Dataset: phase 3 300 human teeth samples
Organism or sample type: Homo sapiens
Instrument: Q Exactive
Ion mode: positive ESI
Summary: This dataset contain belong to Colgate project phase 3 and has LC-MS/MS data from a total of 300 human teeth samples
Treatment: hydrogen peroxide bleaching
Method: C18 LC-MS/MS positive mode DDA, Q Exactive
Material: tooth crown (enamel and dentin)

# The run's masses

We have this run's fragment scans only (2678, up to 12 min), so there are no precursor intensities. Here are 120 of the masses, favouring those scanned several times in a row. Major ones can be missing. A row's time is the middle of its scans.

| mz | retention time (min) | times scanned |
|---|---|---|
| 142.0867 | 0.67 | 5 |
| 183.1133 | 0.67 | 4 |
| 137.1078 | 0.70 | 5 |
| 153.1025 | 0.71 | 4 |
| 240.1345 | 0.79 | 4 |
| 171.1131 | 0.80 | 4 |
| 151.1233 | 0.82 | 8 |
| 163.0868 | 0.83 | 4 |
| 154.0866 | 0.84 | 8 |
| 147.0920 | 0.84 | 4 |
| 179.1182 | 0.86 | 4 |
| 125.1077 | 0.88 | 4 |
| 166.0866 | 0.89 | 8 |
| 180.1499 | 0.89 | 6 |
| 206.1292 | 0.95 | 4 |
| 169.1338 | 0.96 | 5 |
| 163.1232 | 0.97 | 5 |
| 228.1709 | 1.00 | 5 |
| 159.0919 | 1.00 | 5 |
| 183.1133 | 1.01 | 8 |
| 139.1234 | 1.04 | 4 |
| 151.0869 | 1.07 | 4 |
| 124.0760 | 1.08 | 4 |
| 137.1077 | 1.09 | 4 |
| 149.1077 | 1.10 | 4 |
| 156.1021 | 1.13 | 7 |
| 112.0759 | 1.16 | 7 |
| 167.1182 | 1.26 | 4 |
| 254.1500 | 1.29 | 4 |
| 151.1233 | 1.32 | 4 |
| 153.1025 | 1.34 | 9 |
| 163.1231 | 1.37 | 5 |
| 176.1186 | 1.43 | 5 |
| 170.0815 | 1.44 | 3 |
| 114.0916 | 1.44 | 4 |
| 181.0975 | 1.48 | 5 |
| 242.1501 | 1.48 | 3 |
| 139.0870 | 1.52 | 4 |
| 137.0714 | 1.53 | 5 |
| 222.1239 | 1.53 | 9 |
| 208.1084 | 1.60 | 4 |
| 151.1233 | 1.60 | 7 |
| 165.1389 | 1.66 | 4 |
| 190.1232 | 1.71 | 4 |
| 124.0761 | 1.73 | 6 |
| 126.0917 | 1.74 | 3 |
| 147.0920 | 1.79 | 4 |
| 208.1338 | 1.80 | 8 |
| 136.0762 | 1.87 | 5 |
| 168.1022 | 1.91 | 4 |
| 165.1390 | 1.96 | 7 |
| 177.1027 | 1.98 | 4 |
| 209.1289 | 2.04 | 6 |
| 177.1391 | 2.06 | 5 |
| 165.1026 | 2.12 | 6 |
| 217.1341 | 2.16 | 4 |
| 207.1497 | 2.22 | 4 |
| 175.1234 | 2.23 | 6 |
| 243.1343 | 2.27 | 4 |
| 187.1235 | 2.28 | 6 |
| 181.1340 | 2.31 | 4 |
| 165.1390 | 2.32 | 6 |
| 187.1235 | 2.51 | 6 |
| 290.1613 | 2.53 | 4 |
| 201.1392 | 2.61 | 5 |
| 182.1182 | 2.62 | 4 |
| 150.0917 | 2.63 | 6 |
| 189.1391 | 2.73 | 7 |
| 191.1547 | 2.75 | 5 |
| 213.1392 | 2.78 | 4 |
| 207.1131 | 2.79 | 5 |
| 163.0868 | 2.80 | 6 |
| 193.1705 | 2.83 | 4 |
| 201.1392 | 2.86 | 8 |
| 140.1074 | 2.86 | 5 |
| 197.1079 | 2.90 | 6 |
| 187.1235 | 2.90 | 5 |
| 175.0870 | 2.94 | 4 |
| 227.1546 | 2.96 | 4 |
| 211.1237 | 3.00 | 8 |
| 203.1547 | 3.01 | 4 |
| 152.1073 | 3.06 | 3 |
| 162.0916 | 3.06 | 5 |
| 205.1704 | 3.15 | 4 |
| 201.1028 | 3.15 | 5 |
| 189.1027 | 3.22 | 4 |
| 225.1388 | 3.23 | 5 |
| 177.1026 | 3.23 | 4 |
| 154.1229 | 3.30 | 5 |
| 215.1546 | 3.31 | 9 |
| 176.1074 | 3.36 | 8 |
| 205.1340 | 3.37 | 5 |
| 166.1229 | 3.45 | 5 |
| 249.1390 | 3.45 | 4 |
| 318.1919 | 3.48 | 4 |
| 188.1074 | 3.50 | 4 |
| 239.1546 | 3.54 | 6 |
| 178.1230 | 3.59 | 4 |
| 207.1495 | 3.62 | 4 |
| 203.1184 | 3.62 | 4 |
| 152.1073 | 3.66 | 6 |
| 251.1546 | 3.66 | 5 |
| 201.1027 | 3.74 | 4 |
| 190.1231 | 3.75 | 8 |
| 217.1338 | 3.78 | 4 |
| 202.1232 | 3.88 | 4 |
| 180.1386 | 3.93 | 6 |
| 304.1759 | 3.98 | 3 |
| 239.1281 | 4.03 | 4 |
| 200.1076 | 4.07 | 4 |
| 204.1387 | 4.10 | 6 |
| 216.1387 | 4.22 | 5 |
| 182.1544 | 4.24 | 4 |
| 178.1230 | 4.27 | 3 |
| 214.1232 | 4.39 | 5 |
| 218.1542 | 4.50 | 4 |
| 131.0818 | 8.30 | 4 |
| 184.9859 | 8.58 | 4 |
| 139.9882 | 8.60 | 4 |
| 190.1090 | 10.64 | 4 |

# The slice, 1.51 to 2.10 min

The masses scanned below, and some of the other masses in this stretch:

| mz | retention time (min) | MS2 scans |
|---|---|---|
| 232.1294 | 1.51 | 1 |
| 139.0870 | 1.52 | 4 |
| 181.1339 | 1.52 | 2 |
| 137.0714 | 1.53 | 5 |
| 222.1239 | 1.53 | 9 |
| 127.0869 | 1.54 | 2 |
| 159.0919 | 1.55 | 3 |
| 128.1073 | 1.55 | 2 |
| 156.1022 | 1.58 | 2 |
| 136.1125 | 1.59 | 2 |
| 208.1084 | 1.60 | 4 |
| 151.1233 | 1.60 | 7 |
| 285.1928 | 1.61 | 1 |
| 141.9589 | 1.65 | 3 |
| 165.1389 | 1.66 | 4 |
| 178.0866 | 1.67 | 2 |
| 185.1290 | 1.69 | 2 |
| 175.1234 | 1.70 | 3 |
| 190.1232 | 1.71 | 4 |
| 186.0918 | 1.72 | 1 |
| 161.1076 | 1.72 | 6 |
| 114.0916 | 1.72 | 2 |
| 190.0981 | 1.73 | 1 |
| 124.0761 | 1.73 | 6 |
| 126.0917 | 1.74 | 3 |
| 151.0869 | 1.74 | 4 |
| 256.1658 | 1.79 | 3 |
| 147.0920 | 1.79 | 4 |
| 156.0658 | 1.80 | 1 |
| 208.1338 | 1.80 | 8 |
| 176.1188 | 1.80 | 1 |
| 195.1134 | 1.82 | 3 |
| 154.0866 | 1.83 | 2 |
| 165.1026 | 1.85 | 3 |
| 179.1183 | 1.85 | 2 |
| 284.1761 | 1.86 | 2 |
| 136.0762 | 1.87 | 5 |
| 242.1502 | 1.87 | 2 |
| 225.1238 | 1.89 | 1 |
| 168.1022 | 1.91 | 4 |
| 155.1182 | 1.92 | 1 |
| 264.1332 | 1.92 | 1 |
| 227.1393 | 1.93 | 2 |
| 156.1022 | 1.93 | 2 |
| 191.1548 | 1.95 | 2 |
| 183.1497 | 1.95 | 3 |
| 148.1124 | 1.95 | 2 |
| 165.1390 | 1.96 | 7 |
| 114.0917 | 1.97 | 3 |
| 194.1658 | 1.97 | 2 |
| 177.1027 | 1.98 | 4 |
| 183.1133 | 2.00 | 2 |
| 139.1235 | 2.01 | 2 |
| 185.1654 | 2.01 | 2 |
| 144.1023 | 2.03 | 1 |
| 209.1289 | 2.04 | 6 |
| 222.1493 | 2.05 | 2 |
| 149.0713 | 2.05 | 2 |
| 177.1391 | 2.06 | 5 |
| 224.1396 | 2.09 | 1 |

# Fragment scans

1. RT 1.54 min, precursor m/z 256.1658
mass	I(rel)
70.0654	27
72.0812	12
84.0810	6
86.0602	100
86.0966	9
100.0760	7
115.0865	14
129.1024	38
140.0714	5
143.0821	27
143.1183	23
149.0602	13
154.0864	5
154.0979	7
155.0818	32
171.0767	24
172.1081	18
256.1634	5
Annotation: C12H22N3O3+; most likely C12H21N3O3 as [M+H]+. No structure assigned.
Peak assignments:
256.1634 precursor
172.1081 C7H14N3O2+ loss of C5H8O
171.0767 C7H11N2O3+ loss of C5H11N
155.0818 C7H11N2O2+ loss of C5H11NO
154.0979 C7H12N3O+ loss of C5H10O2
154.0864 C8H12NO2+ loss of C4H10N2O
149.0602 C9H9O2+
143.1183 C7H15N2O+ loss of C5H7NO2
143.0821 C6H11N2O2+ loss of C6H11NO
140.0714 C7H10NO2+ loss of C5H12N2O
129.1024 C6H13N2O+ loss of C6H9NO2
115.0865 C5H11N2O+ loss of C7H11NO2
100.0760 C5H10NO+ loss of C7H12N2O2
86.0966 C5H12N+ loss of C7H10N2O3
86.0602 C4H8NO+ loss of C8H14N2O2
84.0810 C5H10N+ loss of C7H12N2O3
72.0812 C4H10N+ loss of C8H12N2O3
70.0654 C4H8N+ loss of C8H14N2O3

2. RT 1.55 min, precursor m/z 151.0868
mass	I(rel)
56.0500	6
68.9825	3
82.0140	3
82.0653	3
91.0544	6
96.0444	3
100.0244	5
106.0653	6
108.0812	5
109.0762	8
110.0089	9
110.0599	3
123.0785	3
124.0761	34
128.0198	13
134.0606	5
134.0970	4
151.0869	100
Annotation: The ion is C8H11N2O+.
Peak assignments:
151.0869 precursor
134.0606 C8H8NO+ loss of NH3
124.0761 C7H10NO+ loss of HCN
110.0599 C6H8NO+ loss of C2H3N
109.0762 C6H9N2+ loss of C2H2O
108.0812 C7H10N+ loss of HNCO
106.0653 C7H8N+ loss of CH3NO
96.0444 C5H6NO+ loss of C3H5N
91.0544 C7H7+ loss of CH4N2O
82.0653 C5H8N+ loss of C3H3NO
56.0500 C3H6N+ loss of C5H5NO

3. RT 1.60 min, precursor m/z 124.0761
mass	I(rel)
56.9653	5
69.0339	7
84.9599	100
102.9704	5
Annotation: Ion formula probably C7H10NO+. This scan alone may not settle the call. Some main peaks are unassigned, so the spectrum may be mixed.

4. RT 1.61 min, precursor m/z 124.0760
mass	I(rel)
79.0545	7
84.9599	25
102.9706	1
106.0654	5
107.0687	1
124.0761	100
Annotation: C7H10NO+; most likely C7H9NO as [M+H]+. No structure assigned.

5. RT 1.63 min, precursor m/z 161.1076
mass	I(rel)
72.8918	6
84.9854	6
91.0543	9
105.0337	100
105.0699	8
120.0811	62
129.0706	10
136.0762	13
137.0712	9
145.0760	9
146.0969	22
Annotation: Ion formula probably C10H13N2+. Some main peaks are unassigned, so the spectrum may be mixed.

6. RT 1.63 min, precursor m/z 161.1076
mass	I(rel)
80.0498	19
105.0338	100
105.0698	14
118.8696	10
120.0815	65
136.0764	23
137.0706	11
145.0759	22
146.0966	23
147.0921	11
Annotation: Ion formula probably C10H13N2+.

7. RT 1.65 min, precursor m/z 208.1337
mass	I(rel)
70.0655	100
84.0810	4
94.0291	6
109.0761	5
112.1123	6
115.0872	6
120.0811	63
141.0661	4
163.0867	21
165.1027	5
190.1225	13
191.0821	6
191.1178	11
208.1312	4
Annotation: The ion is C12H18NO2+.
Peak assignments:
208.1312 precursor
190.1225 C12H16NO+ loss of H2O
120.0811 C8H10N+ loss of C4H8O2
112.1123 C7H14N+ loss of C5H4O2
94.0291 C5H4NO+ loss of C7H14O
84.0810 C5H10N+ loss of C7H8O2
70.0655 C4H8N+ loss of C8H10O2

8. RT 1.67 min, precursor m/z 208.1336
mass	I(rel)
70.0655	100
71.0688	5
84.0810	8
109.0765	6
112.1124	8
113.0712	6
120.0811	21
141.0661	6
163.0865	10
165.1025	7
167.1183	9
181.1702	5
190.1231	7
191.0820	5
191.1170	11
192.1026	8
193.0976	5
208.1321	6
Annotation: The ion is C12H18NO2+.
Peak assignments:
208.1321 precursor
192.1026 C11H14NO2+ loss of CH4
190.1231 C12H16NO+ loss of H2O
120.0811 C8H10N+ loss of C4H8O2
112.1124 C7H14N+ loss of C5H4O2
84.0810 C5H10N+ loss of C7H8O2
70.0655 C4H8N+ loss of C8H10O2

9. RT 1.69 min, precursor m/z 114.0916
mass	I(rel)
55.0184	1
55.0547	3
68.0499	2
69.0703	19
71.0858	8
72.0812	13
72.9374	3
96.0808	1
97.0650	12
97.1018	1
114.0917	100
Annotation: The ion is C6H12NO+.
Peak assignments:
114.0917 precursor
97.0650 C6H9O+ loss of NH3
96.0808 C6H10N+ loss of H2O
72.0812 C4H10N+ loss of C2H2O
71.0858 C5H11+ loss of HNCO
69.0703 C5H9+ loss of CH3NO
68.0499 C4H6N+ loss of C2H6O
55.0547 C4H7+ loss of C2H5NO
55.0184 C3H3O+ loss of C3H9N

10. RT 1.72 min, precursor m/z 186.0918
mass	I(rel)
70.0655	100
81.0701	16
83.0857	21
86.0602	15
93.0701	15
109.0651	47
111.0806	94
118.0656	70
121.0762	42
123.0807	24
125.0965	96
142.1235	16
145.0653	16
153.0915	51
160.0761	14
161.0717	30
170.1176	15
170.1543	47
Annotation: Ion formula probably C12H12NO+.

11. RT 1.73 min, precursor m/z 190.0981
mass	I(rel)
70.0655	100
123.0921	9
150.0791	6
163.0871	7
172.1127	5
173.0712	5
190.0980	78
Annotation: Ion formula probably C10H12N3O+.
Peak assignments:
190.0980 precursor
173.0712 C10H9N2O+ loss of NH3
163.0871 C9H11N2O+ loss of HCN
123.0921 C7H11N2+ loss of C3HNO
70.0655 C4H8N+ loss of C6H4N2O

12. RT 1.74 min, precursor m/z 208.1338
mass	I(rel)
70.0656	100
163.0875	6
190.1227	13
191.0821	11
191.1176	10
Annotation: The ion is C12H18NO2+.
Peak assignments:
190.1227 C12H16NO+ loss of H2O
70.0656 C4H8N+ loss of C8H10O2

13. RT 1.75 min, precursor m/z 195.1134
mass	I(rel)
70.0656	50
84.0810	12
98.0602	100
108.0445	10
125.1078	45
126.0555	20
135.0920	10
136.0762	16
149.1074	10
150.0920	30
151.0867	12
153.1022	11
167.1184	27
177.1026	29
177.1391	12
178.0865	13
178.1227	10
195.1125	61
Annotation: The ion is C10H15N2O2+.
Peak assignments:
195.1125 precursor
178.0865 C10H12NO2+ loss of NH3
177.1026 C10H13N2O+ loss of H2O
167.1184 C9H15N2O+ loss of CO
153.1022 C8H13N2O+ loss of C2H2O
151.0867 C8H11N2O+ loss of C2H4O
150.0920 C9H12NO+ loss of CH3NO
149.1074 C9H13N2+ loss of CH2O2
136.0762 C8H10NO+ loss of C2H5NO
135.0920 C8H11N2+ loss of C2H4O2
126.0555 C6H8NO2+ loss of C4H7N
125.1078 C7H13N2+ loss of C3H2O2
108.0445 C6H6NO+ loss of C4H9NO
98.0602 C5H8NO+ loss of C5H7NO
84.0810 C5H10N+ loss of C5H5NO2
70.0656 C4H8N+ loss of C6H7NO2

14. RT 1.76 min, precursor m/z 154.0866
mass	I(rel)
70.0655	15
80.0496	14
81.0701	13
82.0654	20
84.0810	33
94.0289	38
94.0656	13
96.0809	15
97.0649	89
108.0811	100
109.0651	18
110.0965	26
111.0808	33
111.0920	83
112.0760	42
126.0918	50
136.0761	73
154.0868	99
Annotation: The ion is C8H12NO2+.
Peak assignments:
154.0868 precursor
136.0761 C8H10NO+ loss of H2O
126.0918 C7H12NO+ loss of CO
112.0760 C6H10NO+ loss of C2H2O
111.0808 C7H11O+ loss of HNCO
110.0965 C7H12N+ loss of CO2
109.0651 C7H9O+ loss of CH3NO
108.0811 C7H10N+ loss of CH2O2
97.0649 C6H9O+ loss of C2H3NO
96.0809 C6H10N+ loss of C2H2O2
94.0656 C6H8N+ loss of C2H4O2
94.0289 C5H4NO+ loss of C3H8O
84.0810 C5H10N+ loss of C3H2O2
82.0654 C5H8N+ loss of C3H4O2
81.0701 C6H9+ loss of C2H3NO2
80.0496 C5H6N+ loss of C3H6O2
70.0655 C4H8N+ loss of C4H4O2

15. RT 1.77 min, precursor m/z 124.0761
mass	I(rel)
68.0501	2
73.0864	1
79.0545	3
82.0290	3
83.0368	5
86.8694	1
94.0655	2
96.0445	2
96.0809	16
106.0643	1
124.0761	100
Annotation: The ion is C7H10NO+.
Peak assignments:
124.0761 precursor
96.0809 C6H10N+ loss of CO
96.0445 C5H6NO+ loss of C2H4
94.0655 C6H8N+ loss of CH2O
82.0290 C4H4NO+ loss of C3H6
79.0545 C6H7+ loss of CH3NO
68.0501 C4H6N+ loss of C3H4O

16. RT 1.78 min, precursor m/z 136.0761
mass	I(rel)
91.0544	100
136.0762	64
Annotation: The ion is C8H10NO+.
Peak assignments:
136.0762 precursor
91.0544 C7H7+ loss of CH3NO

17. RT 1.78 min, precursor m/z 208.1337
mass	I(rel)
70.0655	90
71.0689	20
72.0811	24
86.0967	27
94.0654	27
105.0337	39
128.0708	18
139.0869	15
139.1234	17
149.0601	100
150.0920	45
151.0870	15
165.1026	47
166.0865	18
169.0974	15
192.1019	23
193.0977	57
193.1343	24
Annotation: Ion formula probably C12H18NO2+.
Peak assignments:
192.1019 C11H14NO2+ loss of CH4
166.0865 C9H12NO2+ loss of C3H6
150.0920 C9H12NO+ loss of C3H6O
149.0601 C9H9O2+ loss of C3H9N
128.0708 C6H10NO2+ loss of C6H8
105.0337 C7H5O+ loss of C5H13NO
94.0654 C6H8N+ loss of C6H10O2
86.0967 C5H12N+ loss of C7H6O2
72.0811 C4H10N+ loss of C8H8O2
70.0655 C4H8N+ loss of C8H10O2

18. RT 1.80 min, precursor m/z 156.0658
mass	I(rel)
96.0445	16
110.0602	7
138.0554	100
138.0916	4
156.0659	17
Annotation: C7H10NO3+; most likely C7H9NO3 as [M+H]+. No structure assigned.
Peak assignments:
156.0659 precursor
138.0554 C7H8NO2+ loss of H2O
110.0602 C6H8NO+ loss of CH2O2
96.0445 C5H6NO+ loss of C2H4O2
Possible structures for C7H9NO3 [M+H]+ (probability):
3-(5-oxo-1,2-dihydropyrrol-4-yl)propanoic acid, O=C(O)CCC1=CCNC1=O, p=0.21
3-(5-methyl-1,3-oxazol-4-yl)propanoic acid, Cc1ocnc1CCC(=O)O, p=0.05
other, p=0.74

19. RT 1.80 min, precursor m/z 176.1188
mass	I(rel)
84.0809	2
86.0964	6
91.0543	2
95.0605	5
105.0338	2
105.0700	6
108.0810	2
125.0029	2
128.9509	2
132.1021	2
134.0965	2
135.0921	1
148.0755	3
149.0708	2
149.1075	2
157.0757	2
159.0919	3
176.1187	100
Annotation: Ion formula probably C10H14N3+. This scan alone may not settle the call.
Peak assignments:
176.1187 precursor
159.0919 C10H11N2+ loss of NH3
149.1075 C9H13N2+ loss of HCN
135.0921 C8H11N2+ loss of C2H3N
134.0965 C9H12N+ loss of CH2N2
108.0810 C7H10N+ loss of C3H4N2
105.0700 C8H9+ loss of C2H5N3
95.0605 C5H7N2+ loss of C5H7N
91.0543 C7H7+ loss of C3H7N3
84.0809 C5H10N+ loss of C5H4N2

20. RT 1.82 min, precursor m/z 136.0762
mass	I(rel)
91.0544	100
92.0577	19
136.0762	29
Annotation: The ion is C8H10NO+. May be an in-source fragment.
Peak assignments:
136.0762 precursor
91.0544 C7H7+ loss of CH3NO

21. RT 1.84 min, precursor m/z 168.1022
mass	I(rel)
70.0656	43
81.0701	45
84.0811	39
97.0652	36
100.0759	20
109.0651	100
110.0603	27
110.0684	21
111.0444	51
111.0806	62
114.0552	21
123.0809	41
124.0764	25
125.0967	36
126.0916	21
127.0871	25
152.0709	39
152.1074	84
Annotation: The ion is C9H14NO2+. This scan alone may not settle the call.
Peak assignments:
152.0709 C8H10NO2+ loss of CH4
126.0916 C7H12NO+ loss of C2H2O
125.0967 C8H13O+ loss of HNCO
124.0764 C7H10NO+ loss of C2H4O
123.0809 C8H11O+ loss of CH3NO
114.0552 C5H8NO2+ loss of C4H6
111.0806 C7H11O+ loss of C2H3NO
111.0444 C6H7O2+ loss of C3H7N
110.0603 C6H8NO+ loss of C3H6O
109.0651 C7H9O+ loss of C2H5NO
100.0759 C5H10NO+ loss of C4H4O
97.0652 C6H9O+ loss of C3H5NO
84.0811 C5H10N+ loss of C4H4O2
81.0701 C6H9+ loss of C3H5NO2
70.0656 C4H8N+ loss of C5H6O2
Possible structures for C9H13NO2 [M+H]+ (probability):
Azaspirodecanedione, O=C1CC2(CCCC2)CC(=O)N1, p=0.08
pyrithyldione, CCC1(CC)C(=O)C=CN=C1O, p=0.07
other, p=0.85

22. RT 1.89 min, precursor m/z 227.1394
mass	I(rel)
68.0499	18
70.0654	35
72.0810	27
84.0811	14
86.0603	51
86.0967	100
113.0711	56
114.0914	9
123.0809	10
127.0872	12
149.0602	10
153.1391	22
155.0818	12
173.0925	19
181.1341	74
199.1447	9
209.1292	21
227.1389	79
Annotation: C11H19N2O3+; most likely C11H18N2O3 as [M+H]+. No structure assigned.
Peak assignments:
227.1389 precursor
209.1292 C11H17N2O2+ loss of H2O
199.1447 C10H19N2O2+ loss of CO
181.1341 C10H17N2O+ loss of CH2O2
173.0925 C7H13N2O3+ loss of C4H6
155.0818 C7H11N2O2+ loss of C4H8O
153.1391 C9H17N2+ loss of C2H2O3
149.0602 C9H9O2+
127.0872 C6H11N2O+ loss of C5H8O2
123.0809 C8H11O+ loss of C3H8N2O2
114.0914 C6H12NO+ loss of C5H7NO2
113.0711 C5H9N2O+ loss of C6H10O2
86.0967 C5H12N+ loss of C6H7NO3
86.0603 C4H8NO+ loss of C7H11NO2
84.0811 C5H10N+ loss of C6H9NO3
72.0810 C4H10N+ loss of C7H9NO3
70.0654 C4H8N+ loss of C7H11NO3
68.0499 C4H6N+ loss of C7H13NO3

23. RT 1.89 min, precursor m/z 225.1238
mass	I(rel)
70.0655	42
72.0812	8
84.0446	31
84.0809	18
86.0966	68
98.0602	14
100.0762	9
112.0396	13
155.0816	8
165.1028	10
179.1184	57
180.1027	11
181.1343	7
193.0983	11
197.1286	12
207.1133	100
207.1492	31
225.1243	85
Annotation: The ion is C11H17N2O3+.
Peak assignments:
225.1243 precursor
207.1133 C11H15N2O2+ loss of H2O
197.1286 C10H17N2O2+ loss of CO
193.0983 C10H13N2O2+ loss of CH4O
181.1343 C10H17N2O+ loss of CO2
180.1027 C10H14NO2+ loss of CH3NO
179.1184 C10H15N2O+ loss of CH2O2
165.1028 C9H13N2O+ loss of C2H4O2
155.0816 C7H11N2O2+ loss of C4H6O
112.0396 C5H6NO2+ loss of C6H11NO
100.0762 C5H10NO+ loss of C6H7NO2
98.0602 C5H8NO+ loss of C6H9NO2
86.0966 C5H12N+ loss of C6H5NO3
84.0809 C5H10N+ loss of C6H7NO3
84.0446 C4H6NO+ loss of C7H11NO2
72.0812 C4H10N+ loss of C7H7NO3
70.0655 C4H8N+ loss of C7H9NO3

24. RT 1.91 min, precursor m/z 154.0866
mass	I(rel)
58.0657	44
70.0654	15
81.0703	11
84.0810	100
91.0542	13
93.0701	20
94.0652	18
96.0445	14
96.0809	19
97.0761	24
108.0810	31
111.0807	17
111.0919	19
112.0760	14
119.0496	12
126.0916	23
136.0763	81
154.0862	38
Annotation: The ion is C8H12NO2+.
Peak assignments:
154.0862 precursor
136.0763 C8H10NO+ loss of H2O
126.0916 C7H12NO+ loss of CO
119.0496 C8H7O+ loss of H2O + NH3
112.0760 C6H10NO+ loss of C2H2O
111.0807 C7H11O+ loss of HNCO
108.0810 C7H10N+ loss of CH2O2
96.0809 C6H10N+ loss of C2H2O2
96.0445 C5H6NO+ loss of C3H6O
94.0652 C6H8N+ loss of C2H4O2
93.0701 C7H9+ loss of CH3NO2
91.0542 C7H7+ loss of CH5NO2
84.0810 C5H10N+ loss of C3H2O2
81.0703 C6H9+ loss of C2H3NO2
70.0654 C4H8N+ loss of C4H4O2
58.0657 C3H8N+ loss of C5H4O2

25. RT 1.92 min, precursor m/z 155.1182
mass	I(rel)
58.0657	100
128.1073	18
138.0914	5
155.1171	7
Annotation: The ion is C8H15N2O+.
Peak assignments:
155.1171 precursor
138.0914 C8H12NO+ loss of NH3
128.1073 C7H14NO+ loss of HCN
58.0657 C3H8N+ loss of C5H7NO

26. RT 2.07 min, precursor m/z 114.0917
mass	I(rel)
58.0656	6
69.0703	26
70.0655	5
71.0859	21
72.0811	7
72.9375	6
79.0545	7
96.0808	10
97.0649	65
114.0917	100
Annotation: C6H12NO+; most likely C6H11NO as [M+H]+. No structure assigned.
Peak assignments:
114.0917 precursor
97.0649 C6H9O+ loss of NH3
96.0808 C6H10N+ loss of H2O
79.0545 C6H7+ loss of H2O + NH3
72.0811 C4H10N+ loss of C2H2O
71.0859 C5H11+ loss of HNCO
70.0655 C4H8N+ loss of C2H4O
69.0703 C5H9+ loss of CH3NO
58.0656 C3H8N+ loss of C3H4O

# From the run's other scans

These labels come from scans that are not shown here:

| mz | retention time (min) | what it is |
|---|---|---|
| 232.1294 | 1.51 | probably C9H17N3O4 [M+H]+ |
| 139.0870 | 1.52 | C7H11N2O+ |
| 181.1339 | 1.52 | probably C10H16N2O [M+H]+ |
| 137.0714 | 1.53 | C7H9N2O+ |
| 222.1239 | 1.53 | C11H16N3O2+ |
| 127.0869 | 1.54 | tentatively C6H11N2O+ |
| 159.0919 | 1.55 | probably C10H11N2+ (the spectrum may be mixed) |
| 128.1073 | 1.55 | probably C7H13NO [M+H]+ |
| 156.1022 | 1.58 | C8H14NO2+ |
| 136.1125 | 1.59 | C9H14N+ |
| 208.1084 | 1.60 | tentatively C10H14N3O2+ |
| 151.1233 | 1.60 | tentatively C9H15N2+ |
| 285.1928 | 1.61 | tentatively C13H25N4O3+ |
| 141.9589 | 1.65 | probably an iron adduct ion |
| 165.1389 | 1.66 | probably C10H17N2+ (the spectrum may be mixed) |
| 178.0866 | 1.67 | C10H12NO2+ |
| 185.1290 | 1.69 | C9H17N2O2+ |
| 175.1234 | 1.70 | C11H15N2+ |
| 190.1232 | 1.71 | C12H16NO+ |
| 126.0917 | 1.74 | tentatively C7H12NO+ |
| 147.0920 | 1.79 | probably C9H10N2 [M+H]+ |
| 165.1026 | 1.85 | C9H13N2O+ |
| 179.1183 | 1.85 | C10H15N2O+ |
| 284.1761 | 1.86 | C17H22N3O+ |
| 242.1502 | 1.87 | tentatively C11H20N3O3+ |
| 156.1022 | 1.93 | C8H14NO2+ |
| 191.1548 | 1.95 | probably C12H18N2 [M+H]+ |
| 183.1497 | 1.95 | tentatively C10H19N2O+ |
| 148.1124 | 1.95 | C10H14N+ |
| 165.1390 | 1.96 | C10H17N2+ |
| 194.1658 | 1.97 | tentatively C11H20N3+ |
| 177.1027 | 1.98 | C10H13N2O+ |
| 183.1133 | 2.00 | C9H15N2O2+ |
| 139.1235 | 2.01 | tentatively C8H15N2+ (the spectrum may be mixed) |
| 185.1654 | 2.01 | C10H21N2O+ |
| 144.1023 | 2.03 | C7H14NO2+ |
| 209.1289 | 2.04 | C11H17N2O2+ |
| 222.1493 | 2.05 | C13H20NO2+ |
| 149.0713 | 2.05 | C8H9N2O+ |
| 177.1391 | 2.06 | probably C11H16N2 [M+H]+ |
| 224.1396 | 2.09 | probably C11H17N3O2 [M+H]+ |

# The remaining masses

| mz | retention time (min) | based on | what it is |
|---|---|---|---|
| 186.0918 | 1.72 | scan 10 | tentatively C12H12NO+ |
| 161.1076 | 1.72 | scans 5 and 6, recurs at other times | tentatively C10H13N2+ (the spectrum may be mixed) (perhaps background, or a peak's tail) |
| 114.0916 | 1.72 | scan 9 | C6H12NO+ |
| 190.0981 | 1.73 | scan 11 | tentatively C10H12N3O+ |
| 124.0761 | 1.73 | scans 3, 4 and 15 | probably C7H9NO [M+H]+ |
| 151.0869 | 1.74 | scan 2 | C8H11N2O+ |
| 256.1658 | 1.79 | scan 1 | probably C12H21N3O3 [M+H]+ |
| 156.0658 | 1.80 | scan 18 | probably C7H9NO3 [M+H]+ |
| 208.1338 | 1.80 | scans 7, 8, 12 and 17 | C12H18NO2+ |
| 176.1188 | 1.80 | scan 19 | tentatively C10H14N3+ |
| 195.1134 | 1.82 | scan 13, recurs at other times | C10H15N2O2+ (perhaps background, or a peak's tail) |
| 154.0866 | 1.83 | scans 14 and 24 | C8H12NO2+ |
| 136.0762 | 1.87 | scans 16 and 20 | C8H10NO+ |
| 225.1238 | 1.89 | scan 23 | C11H17N2O3+ |
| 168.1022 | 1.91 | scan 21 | probably C9H14NO2+ |
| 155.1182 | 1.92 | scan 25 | C8H15N2O+ |
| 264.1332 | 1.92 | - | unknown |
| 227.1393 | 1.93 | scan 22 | probably C11H18N2O3 [M+H]+ |
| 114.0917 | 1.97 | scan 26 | probably C6H11NO [M+H]+ |